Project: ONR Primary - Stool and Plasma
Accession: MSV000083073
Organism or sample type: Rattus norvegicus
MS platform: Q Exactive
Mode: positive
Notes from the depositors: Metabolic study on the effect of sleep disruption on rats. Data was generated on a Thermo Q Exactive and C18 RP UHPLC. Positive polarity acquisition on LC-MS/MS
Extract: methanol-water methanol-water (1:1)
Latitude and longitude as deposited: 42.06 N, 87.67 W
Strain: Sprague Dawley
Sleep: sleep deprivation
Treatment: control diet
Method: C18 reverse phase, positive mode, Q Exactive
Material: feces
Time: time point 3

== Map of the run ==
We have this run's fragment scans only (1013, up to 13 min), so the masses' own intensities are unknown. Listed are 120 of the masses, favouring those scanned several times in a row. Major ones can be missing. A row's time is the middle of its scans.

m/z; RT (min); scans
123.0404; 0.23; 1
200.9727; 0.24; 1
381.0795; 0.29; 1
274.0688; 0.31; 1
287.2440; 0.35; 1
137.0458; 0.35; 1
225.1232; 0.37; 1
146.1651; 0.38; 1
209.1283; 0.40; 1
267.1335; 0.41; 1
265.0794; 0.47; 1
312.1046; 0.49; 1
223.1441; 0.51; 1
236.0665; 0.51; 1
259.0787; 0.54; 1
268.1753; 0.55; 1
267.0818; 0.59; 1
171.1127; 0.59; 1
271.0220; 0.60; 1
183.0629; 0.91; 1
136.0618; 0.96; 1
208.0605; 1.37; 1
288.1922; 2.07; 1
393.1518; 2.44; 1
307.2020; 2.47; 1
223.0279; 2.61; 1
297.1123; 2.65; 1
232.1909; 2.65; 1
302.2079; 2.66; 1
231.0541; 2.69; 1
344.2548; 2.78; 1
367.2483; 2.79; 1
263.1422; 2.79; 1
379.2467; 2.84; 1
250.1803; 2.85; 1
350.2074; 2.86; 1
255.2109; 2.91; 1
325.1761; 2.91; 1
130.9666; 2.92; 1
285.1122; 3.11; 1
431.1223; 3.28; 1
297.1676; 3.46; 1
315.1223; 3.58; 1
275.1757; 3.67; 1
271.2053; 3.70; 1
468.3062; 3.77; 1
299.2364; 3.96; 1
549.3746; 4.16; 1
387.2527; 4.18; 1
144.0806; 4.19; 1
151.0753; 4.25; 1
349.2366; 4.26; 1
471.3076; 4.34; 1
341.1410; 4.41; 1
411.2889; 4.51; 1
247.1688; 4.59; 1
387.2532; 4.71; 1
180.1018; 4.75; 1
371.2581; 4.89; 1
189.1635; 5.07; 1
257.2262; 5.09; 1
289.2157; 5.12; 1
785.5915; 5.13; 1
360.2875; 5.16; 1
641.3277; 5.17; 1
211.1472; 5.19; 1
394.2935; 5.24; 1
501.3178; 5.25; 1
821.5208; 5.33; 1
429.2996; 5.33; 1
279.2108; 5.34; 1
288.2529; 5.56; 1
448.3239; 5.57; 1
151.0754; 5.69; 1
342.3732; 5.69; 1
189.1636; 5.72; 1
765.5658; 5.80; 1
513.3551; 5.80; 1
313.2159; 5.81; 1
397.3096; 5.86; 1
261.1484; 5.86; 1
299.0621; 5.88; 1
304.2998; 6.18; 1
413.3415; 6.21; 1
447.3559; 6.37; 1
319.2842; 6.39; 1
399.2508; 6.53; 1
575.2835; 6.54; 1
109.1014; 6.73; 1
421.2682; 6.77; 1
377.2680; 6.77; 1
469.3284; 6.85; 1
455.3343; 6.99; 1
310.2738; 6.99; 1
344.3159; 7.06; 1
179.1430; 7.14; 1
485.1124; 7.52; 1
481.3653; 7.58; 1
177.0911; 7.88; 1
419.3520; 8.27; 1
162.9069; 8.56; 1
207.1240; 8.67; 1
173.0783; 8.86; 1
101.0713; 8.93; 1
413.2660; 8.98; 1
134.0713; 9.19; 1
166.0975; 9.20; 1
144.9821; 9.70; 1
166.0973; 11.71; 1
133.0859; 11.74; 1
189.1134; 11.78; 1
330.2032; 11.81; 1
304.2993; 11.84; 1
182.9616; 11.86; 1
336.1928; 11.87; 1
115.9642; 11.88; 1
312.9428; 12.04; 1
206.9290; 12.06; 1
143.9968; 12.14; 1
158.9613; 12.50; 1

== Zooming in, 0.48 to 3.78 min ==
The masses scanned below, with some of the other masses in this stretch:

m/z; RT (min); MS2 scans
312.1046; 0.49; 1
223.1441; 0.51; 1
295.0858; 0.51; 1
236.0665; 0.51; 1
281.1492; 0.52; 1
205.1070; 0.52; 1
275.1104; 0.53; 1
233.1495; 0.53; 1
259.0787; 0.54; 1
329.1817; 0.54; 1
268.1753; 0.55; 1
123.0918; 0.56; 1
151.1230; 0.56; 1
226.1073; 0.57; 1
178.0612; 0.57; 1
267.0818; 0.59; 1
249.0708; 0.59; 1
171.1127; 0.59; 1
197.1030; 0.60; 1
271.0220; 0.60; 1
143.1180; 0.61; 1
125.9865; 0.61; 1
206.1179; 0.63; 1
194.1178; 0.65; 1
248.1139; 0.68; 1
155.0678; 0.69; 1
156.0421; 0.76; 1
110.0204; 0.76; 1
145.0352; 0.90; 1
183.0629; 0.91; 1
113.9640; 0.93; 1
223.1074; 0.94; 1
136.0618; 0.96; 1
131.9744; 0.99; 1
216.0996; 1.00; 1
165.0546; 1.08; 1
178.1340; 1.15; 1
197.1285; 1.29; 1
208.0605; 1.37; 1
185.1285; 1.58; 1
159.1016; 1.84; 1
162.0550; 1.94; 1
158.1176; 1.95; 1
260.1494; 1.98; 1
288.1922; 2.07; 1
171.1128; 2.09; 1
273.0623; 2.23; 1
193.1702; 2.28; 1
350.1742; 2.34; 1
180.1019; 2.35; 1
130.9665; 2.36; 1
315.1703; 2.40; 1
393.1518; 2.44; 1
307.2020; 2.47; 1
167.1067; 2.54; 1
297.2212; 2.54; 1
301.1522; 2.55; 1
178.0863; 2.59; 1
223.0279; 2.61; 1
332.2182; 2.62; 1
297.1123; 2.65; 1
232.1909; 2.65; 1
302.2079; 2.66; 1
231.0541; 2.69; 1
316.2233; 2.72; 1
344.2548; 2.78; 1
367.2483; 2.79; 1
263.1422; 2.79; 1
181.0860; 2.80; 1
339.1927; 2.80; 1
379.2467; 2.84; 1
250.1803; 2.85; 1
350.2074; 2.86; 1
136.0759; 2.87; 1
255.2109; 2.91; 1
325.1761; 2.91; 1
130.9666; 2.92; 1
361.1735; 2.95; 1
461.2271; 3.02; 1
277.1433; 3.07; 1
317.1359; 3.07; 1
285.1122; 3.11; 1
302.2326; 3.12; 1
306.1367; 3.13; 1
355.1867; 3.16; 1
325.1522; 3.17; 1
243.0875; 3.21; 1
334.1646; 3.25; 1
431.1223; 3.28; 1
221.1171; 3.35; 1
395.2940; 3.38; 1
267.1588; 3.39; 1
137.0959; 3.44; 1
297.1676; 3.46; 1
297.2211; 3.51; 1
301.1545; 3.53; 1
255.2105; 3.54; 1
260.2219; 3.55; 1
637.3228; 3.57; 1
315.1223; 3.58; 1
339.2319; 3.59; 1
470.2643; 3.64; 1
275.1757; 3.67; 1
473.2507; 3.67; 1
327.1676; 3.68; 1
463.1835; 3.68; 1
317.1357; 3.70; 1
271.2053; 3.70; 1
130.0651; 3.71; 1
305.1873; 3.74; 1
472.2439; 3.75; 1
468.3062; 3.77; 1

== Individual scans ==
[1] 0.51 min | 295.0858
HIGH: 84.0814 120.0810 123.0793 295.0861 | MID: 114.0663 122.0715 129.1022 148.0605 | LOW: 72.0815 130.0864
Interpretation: Tentative composition C12H15N4O3S+. Estimated probability 0.72.
Structure candidates for C12H14N4O3S [M+H]+, most likely first: Cc1ncc(Cn2c(C)c(CC(=O)O)sc2=O)c(N)n1 (in silico): 13% | other: 87%
Peak formulas, by exact mass: 295.0861 = precursor | 130.0864 = C6H12NO2+ | 123.0793 = C6H9N3+• | 122.0715 = C6H8N3+ | 120.0810 = C8H10N+ | 114.0663 = C4H8N3O+ | 84.0814 = C5H10N+ | 72.0815 = C4H10N+

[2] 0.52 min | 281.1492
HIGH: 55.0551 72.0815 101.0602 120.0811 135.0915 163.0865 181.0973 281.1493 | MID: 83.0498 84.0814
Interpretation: The ion is C14H21N2O4+. This scan alone may not settle the call. Estimated probability 0.96.
Peak formulas, by exact mass: 281.1493 = precursor | 181.0973 = C9H13N2O2+ | 163.0865 = C9H11N2O+ | 135.0915 = C8H11N2+ | 120.0811 = C8H10N+ | 101.0602 = C5H9O2+ | 84.0814 = C5H10N+ | 83.0498 = C5H7O+ | 72.0815 = C4H10N+ | 55.0551 = C4H7+

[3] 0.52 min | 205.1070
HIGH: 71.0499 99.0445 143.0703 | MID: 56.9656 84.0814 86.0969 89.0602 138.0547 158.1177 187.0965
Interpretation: Formula candidates: C9H17O5+, score 0.95. Top candidate: [M+H]+ of C9H16O5. If C9H17O5+: peaks explained: 187.0965 C9H15O4+, 143.0703 C7H11O3+, 99.0445 C5H7O2+, 89.0602 C4H9O2+, 71.0499 C4H7O+.

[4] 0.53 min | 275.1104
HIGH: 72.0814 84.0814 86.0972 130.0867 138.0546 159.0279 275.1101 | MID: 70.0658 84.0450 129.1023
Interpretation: Fragments with one fitting formula: 130.0867 C6H12NO2+, 129.1023 C6H13N2O+, 86.0972 C5H12N+, 84.0814 C5H10N+, 84.0450 C4H6NO+, 72.0814 C4H10N+, 70.0658 C4H8N+. Commonly read as 86.0972 (leucine or isoleucine immonium), 84.0814 (lysine or pipecolate immonium), 84.0450 (glutamate or glutamine fragment), though other structures fit.

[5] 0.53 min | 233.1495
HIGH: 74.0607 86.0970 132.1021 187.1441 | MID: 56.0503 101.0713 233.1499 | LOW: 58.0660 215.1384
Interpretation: Likely formula C10H20N2O4 ([M+H]+, ion C10H21N2O4+). Estimated probability 0.99.
Peak formulas, by exact mass: 233.1499 = precursor | 187.1441 = C9H19N2O2+ (loss of CH2O2) | 132.1021 = C6H14NO2+ | 101.0713 = C4H9N2O+ | 86.0970 = C5H12N+ | 74.0607 = C3H8NO+ | 58.0660 = C3H8N+ | 56.0503 = C3H6N+

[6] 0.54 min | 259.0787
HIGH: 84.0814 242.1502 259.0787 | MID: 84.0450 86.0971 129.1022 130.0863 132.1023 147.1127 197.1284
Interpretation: No annotation.

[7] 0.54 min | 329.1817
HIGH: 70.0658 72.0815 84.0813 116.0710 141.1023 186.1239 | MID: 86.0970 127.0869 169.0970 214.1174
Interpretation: [M+H]+ of C14H24N4O5; a weak lead is Asn-Val-Pro, CC(C)C(NC(=O)C(N)CC(N)=O)C(=O)N1CCCC1C(=O)O or something close to it. Estimated probability 0.60.
Peak formulas, by exact mass: 186.1239 = C8H16N3O2+ | 169.0970 = C8H13N2O2+ | 141.1023 = C7H13N2O+ | 127.0869 = C6H11N2O+ | 116.0710 = C5H10NO2+ | 86.0970 = C5H12N+ | 84.0813 = C5H10N+ | 72.0815 = C4H10N+ | 70.0658 = C4H8N+

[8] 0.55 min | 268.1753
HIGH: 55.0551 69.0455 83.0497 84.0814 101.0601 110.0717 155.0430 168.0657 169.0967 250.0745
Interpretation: Tentative composition C11H26NO6+. Another ion of the same compound would help confirm this.

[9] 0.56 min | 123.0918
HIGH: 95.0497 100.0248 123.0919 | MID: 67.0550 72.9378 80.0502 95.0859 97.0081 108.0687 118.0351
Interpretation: Tentative composition C7H11N2+. May be an in-source fragment.

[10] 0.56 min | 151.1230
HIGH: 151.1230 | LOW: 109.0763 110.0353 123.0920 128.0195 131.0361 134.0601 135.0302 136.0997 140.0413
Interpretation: Likely formula C9H14N2 ([M+H]+, ion C9H15N2+).

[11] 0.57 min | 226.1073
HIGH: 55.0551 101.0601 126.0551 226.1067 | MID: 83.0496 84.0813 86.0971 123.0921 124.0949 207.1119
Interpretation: Likely formula C11H15NO4 ([M+H]+, ion C11H16NO4+). Estimated probability 0.88.
Structure candidates for C11H15NO4 [M+H]+, most likely first: 5-(3-hydroxy-2-methyl-4-oxo-1-pyridinyl)pentanoic acid, Cc1c(O)c(=O)ccn1CCCCC(=O)O: 9% | Cc1cc(O)cc(=O)n1CCCCC(=O)O (in silico): 5% | other: 86%
Peak formulas, by exact mass: 226.1067 = precursor | 126.0551 = C6H8NO2+ | 101.0601 = C5H9O2+ | 86.0971 = C5H12N+ | 84.0813 = C5H10N+ | 83.0496 = C5H7O+ | 55.0551 = C4H7+

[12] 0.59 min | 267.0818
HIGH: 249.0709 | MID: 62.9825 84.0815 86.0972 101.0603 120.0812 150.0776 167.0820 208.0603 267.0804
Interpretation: Mass differences fit H2O to 249.0709. Fragments with one fitting formula: 167.0820 C8H11N2O2+, 120.0812 C8H10N+, 101.0603 C5H9O2+, 86.0972 C5H12N+, 84.0815 C5H10N+.

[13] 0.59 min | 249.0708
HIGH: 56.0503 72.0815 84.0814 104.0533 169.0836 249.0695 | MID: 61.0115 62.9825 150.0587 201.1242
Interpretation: Fragments with one fitting formula: 84.0814 C5H10N+. Commonly read as 84.0814 (lysine or pipecolate immonium), though other structures fit.

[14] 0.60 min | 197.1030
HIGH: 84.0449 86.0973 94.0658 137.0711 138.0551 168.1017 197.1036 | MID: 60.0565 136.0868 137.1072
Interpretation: Tentative composition C8H13N4O2+. Estimated probability 0.75.
Peak formulas, by exact mass: 197.1036 = precursor | 168.1017 = C7H12N4O+• | 138.0551 = C7H8NO2+ (loss of CH5N3) | 137.0711 = C7H9N2O+ (loss of CH4N2O) | 136.0868 = C7H10N3+ (loss of CH3NO2) | 94.0658 = C6H8N+ | 86.0973 = C5H12N+ | 84.0449 = C4H6NO+

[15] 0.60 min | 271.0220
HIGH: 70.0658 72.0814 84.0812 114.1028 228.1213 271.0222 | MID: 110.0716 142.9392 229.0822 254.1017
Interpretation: Fragments with one fitting formula: 70.0658 C4H8N+. Commonly read as 70.0658 (proline immonium), though other structures fit.

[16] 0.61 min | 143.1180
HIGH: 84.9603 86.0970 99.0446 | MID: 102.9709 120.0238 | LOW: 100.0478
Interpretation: Likely formula C7H14N2O ([M+H]+, ion C7H15N2O+). Some main peaks are unassigned, so the spectrum may be mixed.

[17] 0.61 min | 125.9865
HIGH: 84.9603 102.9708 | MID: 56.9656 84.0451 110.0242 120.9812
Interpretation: Likely calcium adduct ion: CaC3H4NO2+. Estimated probability 0.65.

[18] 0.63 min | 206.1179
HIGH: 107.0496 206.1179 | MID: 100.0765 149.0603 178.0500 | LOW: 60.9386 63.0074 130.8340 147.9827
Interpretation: Likely formula C12H15NO2 ([M+H]+, ion C12H16NO2+). Estimated probability 0.72.
Structure candidates, most likely first: N-cyclopropyl-3-(4-hydroxyphenyl)propanamide, O=C(CCc1ccc(O)cc1)NC1CC1 as [M+H]+: 43% | O=C(CCc1ccc(O)cc1)NCCCO as [M+H-H2O]+ (in silico): 3% | other: 54%
Peak formulas, by exact mass: 206.1179 = precursor | 149.0603 = C9H9O2+ (loss of C3H7N) | 107.0496 = C7H7O+ (loss of C5H9NO) | 100.0765 = C5H10NO+

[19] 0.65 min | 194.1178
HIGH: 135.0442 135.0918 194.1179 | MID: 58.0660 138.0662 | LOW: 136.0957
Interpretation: Tentative composition C11H16NO2+.

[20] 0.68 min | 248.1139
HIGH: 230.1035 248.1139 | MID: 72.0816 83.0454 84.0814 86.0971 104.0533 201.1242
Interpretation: Formula candidates: C11H22NOS2+, score 0.22. Mass differences fit H2O to 230.1035, C6H8O6 to 72.0816. Fragments with one fitting formula: 86.0971 C5H12N+, 84.0814 C5H10N+, 72.0816 C4H10N+. Commonly read as 86.0971 (leucine or isoleucine immonium), 84.0814 (lysine or pipecolate immonium), though other structures fit.

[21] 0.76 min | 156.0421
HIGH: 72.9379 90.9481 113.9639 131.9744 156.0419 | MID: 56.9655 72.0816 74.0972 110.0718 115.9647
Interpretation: Fragments with one fitting formula: 72.0816 C4H10N+.

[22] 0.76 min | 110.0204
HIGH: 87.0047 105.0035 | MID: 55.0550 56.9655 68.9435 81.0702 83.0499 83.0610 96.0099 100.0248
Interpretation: Reads as inorganic or metal-containing ion. This scan alone may not settle the call. Estimated probability 0.89.

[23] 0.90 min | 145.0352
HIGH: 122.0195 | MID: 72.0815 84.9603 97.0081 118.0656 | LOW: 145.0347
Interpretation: Not annotated.

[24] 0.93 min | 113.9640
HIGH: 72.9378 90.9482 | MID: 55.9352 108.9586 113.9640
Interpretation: Likely iron adduct ion: FeC2H4NO+. Estimated probability 0.97.

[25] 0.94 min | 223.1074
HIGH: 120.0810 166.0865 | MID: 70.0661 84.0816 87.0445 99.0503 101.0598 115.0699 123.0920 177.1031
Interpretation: [M+H]+ of C11H14N2O3; probably Glycyl-phenylalanine, NCC(=O)NC(Cc1ccccc1)C(=O)O or a near isomer. Estimated probability 0.90.
Peak formulas, by exact mass: 177.1031 = C10H13N2O+ (loss of CH2O2) | 166.0865 = C9H12NO2+ (loss of C2H3NO) | 123.0920 = C7H11N2+ | 120.0810 = C8H10N+ | 101.0598 = C5H9O2+ | 87.0445 = C4H7O2+ | 84.0816 = C5H10N+ | 70.0661 = C4H8N+

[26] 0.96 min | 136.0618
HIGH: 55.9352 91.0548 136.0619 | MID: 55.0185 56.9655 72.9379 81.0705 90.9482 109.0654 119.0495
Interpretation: Tentative composition C5H6N5+. This scan alone may not settle the call.

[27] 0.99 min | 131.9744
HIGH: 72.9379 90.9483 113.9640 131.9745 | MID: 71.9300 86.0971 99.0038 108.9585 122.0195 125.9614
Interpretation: Reads as inorganic or metal-containing ion. Estimated probability 0.80.

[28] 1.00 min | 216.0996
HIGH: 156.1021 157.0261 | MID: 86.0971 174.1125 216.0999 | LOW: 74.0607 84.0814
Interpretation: Likely formula C11H15NO2 ([M+Na]+, ion C11H15NNaO2+). This scan alone may not settle the call. Estimated probability 0.74.
Peak formulas, by exact mass: 216.0999 = precursor | 157.0261 = C8H6NaO2+ (loss of C3H9N) | 156.1021 = C8H14NO2+ (loss of C3HNa) | 86.0971 = C5H12N+ | 84.0814 = C5H10N+ | 74.0607 = C3H8NO+

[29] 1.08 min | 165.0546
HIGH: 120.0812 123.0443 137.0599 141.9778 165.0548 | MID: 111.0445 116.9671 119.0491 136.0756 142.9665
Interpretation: Mass differences fit CO to 137.0599, C2H2O to 123.0443. Fragments with one fitting formula: 123.0443 C7H7O2+, 111.0445 C6H7O2+.

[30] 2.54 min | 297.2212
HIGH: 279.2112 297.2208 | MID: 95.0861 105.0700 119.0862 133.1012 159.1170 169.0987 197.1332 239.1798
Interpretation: The ion is C21H29O+. Estimated probability 1.00. Likely class: Steroids and steroid derivatives.
Structure candidates, most likely first: 16-Dehydropregnenolone, CC(=O)C1=CCC2C3CC=C4CC(O)CCC4(C)C3CCC12C as [M+H-H2O]+: 6% | C=CC1C=C2CC(O)CCC2(C)C2CCC3(C)C(=O)CCC3C12 as [M+H-H2O]+: 5% | 3alpha-Hydroxytibolone, C#CC1(O)CCC2C3C(C)CC4=C(CCC(O)C4)C3CCC21C as [M+H-H2O]+: 5% | C#CCC12CCC3C(CCC4=CC(O)CCC43C)C1CCC2O as [M+H-H2O]+: 4% | CC(=O)C1=CCC2C3=CC=C4CCCCC4(C)C3CCC12C as [M+H]+: 3% | other: 77%
Peak formulas, by exact mass: 297.2208 = precursor | 279.2112 = C21H27+ (loss of H2O) | 239.1798 = C18H23+ (loss of C3H6O) | 197.1332 = C15H17+ | 159.1170 = C12H15+ | 133.1012 = C10H13+ | 119.0862 = C9H11+ | 105.0700 = C8H9+ | 95.0861 = C7H11+

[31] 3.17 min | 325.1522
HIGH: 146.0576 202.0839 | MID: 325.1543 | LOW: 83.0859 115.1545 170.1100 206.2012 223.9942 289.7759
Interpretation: The ion is C17H22N2NaO3+. Estimated probability 0.93.
Peak formulas, by exact mass: 325.1543 = precursor | 202.0839 = C10H13NNaO2+ | 146.0576 = C7H9NNaO+ | 83.0859 = C6H11+

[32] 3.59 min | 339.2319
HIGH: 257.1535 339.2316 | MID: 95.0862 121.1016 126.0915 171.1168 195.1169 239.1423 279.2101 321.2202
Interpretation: Tentative composition C23H31O2+. This scan alone may not settle the call. Estimated probability 0.83.
Peak formulas, by exact mass: 339.2316 = precursor | 257.1535 = C17H21O2+ (loss of C6H10) | 195.1169 = C15H15+ | 171.1168 = C13H15+ | 121.1016 = C9H13+ | 95.0862 = C7H11+

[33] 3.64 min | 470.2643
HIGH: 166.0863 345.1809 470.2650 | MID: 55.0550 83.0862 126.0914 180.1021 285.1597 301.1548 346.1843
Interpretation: Tentative composition C26H36N3O5+. May be an in-source fragment. Estimated probability 0.84.
Peak formulas, by exact mass: 470.2650 = precursor | 345.1809 = C19H25N2O4+ | 301.1548 = C17H21N2O3+ | 285.1597 = C17H21N2O2+ | 180.1021 = C10H14NO2+ | 166.0863 = C9H12NO2+ | 126.0914 = C7H12NO+ | 83.0862 = C6H11+ | 55.0550 = C4H7+

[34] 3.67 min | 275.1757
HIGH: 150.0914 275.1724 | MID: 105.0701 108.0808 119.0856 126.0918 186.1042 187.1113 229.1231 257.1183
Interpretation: Tentative composition C19H24Na+. Another ion of the same compound would help confirm this. Some main peaks are unassigned, so the spectrum may be mixed.

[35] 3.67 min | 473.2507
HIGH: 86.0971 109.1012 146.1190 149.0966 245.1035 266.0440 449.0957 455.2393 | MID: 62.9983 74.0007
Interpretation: Formula candidates: C22H37N2O9+, score 0.14. Fragments with one fitting formula: 149.0966 C10H13O+, 109.1012 C8H13+, 86.0971 C5H12N+. Commonly read as 86.0971 (leucine or isoleucine immonium), though other structures fit.

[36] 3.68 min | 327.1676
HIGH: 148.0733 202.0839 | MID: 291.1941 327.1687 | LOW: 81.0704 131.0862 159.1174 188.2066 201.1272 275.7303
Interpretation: Tentative composition C17H24N2NaO3+. Estimated probability 0.69.
Peak formulas, by exact mass: 327.1687 = precursor | 202.0839 = C10H13NNaO2+ | 201.1272 = C14H17O+ | 159.1174 = C12H15+ | 148.0733 = C7H11NNaO+ | 131.0862 = C10H11+ | 81.0704 = C6H9+

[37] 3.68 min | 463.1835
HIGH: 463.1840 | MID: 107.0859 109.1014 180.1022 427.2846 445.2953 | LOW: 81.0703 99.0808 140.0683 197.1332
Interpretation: Tentative composition C24H28N2NaO6+. This scan alone may not settle the call. Estimated probability 0.73.
Peak formulas, by exact mass: 463.1840 = precursor | 197.1332 = C15H17+ | 180.1022 = C10H14NO2+ | 140.0683 = C5H11NNaO2+ | 109.1014 = C8H13+ | 107.0859 = C8H11+ | 99.0808 = C6H11O+ | 81.0703 = C6H9+

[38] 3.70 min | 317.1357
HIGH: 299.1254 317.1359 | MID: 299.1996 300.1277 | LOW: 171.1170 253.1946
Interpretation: Likely formula C16H22O5 ([M+Na]+, ion C16H22NaO5+). Estimated probability 0.74.
Peak formulas, by exact mass: 317.1359 = precursor | 299.1254 = C16H20NaO4+ (loss of H2O) | 171.1170 = C13H15+

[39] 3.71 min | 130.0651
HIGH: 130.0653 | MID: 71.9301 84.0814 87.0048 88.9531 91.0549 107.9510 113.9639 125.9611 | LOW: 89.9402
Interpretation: Tentative composition C9H8N+.

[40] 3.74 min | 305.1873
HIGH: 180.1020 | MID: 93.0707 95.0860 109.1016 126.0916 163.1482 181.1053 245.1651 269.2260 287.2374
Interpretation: Tentative composition C17H25N2O3+. This scan alone may not settle the call. Estimated probability 0.64.
Peak formulas, by exact mass: 245.1651 = C15H21N2O+ (loss of C2H4O2) | 180.1020 = C10H14NO2+ | 163.1482 = C12H19+ | 126.0916 = C7H12NO+ | 109.1016 = C8H13+ | 95.0860 = C7H11+ | 93.0707 = C7H9+

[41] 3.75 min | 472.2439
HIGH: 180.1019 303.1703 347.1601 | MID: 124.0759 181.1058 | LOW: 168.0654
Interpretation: Formula candidates: C25H34N3O6+, score 0.45. Fragments with one fitting formula: 124.0759 C7H10NO+.

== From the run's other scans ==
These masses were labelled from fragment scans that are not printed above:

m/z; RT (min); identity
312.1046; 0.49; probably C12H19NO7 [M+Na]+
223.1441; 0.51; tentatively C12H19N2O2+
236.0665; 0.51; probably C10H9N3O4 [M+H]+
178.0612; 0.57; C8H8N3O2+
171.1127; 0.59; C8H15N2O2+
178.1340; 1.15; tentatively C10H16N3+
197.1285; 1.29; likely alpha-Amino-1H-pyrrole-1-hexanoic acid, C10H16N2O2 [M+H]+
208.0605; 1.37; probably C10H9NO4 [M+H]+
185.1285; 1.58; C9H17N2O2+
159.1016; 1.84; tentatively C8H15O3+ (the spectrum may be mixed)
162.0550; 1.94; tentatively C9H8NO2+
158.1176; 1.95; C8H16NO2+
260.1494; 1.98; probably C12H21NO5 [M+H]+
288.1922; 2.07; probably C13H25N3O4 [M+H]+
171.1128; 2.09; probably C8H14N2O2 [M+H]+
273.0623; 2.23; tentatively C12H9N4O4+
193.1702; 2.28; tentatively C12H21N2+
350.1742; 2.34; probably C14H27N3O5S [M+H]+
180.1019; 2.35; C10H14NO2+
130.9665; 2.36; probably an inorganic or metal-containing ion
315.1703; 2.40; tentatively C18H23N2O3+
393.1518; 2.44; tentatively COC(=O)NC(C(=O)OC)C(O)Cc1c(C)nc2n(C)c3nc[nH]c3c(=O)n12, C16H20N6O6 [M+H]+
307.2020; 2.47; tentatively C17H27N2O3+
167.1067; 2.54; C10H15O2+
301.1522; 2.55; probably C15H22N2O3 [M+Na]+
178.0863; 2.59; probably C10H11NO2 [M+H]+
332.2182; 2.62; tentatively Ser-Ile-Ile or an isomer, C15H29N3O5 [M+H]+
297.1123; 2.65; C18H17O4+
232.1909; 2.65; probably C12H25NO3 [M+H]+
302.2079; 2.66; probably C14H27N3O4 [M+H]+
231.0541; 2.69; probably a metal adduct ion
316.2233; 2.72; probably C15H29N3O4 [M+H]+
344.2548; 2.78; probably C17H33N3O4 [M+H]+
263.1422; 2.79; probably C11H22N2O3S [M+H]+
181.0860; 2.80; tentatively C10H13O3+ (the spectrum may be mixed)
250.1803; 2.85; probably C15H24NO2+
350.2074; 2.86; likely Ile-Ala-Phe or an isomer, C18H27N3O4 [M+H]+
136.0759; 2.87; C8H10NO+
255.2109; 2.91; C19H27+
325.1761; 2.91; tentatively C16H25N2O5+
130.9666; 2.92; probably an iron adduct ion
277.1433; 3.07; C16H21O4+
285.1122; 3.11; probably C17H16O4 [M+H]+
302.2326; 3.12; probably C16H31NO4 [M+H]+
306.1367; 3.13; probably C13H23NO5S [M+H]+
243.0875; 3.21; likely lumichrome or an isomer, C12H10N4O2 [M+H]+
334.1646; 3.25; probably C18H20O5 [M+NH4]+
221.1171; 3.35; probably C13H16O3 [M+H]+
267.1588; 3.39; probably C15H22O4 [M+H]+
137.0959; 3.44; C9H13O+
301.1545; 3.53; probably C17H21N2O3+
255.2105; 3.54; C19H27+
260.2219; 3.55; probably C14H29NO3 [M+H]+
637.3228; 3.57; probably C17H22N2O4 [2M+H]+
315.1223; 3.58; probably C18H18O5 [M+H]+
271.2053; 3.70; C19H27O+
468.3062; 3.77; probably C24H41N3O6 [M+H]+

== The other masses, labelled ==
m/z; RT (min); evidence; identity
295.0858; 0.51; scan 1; tentatively C12H15N4O3S+
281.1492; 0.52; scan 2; probably C14H21N2O4+
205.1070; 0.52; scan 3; no label
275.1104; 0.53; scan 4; no label
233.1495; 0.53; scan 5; probably C10H20N2O4 [M+H]+
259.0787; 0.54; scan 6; no label
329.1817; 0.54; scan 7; tentatively Asn-Val-Pro or an isomer, C14H24N4O5 [M+H]+
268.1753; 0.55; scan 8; tentatively C11H26NO6+
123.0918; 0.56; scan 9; tentatively C7H11N2+
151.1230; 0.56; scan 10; probably C9H14N2 [M+H]+
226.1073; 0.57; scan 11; probably C11H15NO4 [M+H]+
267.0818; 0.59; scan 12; no label
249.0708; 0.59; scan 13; no label
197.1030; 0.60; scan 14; tentatively C8H13N4O2+
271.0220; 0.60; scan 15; no label
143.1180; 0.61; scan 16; probably C7H14N2O [M+H]+ (the spectrum may be mixed)
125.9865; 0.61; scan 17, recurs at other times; probably a calcium adduct ion (perhaps background, or a peak's tail)
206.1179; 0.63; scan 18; probably C12H15NO2 [M+H]+
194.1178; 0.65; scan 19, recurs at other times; tentatively C11H16NO2+ (perhaps background, or a peak's tail)
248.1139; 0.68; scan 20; no label
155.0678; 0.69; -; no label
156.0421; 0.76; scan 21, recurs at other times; no label (perhaps background, or a peak's tail)
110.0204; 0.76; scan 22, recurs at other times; probably an inorganic or metal-containing ion (perhaps background, or a peak's tail)
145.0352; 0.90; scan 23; no label
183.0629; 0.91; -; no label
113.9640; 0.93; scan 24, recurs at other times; probably an iron adduct ion (perhaps background, or a peak's tail)
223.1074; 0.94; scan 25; likely Glycyl-phenylalanine or an isomer, C11H14N2O3 [M+H]+
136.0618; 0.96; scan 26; tentatively C5H6N5+
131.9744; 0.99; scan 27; probably an inorganic or metal-containing ion
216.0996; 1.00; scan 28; probably C11H15NO2 [M+Na]+
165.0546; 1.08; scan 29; no label
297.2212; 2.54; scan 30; C21H29O+
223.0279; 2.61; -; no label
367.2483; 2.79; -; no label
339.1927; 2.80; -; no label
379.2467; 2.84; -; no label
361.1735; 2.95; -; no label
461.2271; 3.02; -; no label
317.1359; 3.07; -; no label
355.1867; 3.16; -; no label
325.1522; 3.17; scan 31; C17H22N2NaO3+
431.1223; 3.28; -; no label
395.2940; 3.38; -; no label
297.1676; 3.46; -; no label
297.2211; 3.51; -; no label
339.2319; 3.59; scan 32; tentatively C23H31O2+
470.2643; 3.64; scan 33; tentatively C26H36N3O5+
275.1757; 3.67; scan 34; tentatively C19H24Na+ (the spectrum may be mixed)
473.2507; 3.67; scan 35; no label
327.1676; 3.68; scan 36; tentatively C17H24N2NaO3+
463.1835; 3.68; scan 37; tentatively C24H28N2NaO6+
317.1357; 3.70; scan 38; probably C16H22O5 [M+Na]+
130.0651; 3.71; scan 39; tentatively C9H8N+
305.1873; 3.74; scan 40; tentatively C17H25N2O3+
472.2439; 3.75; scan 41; no label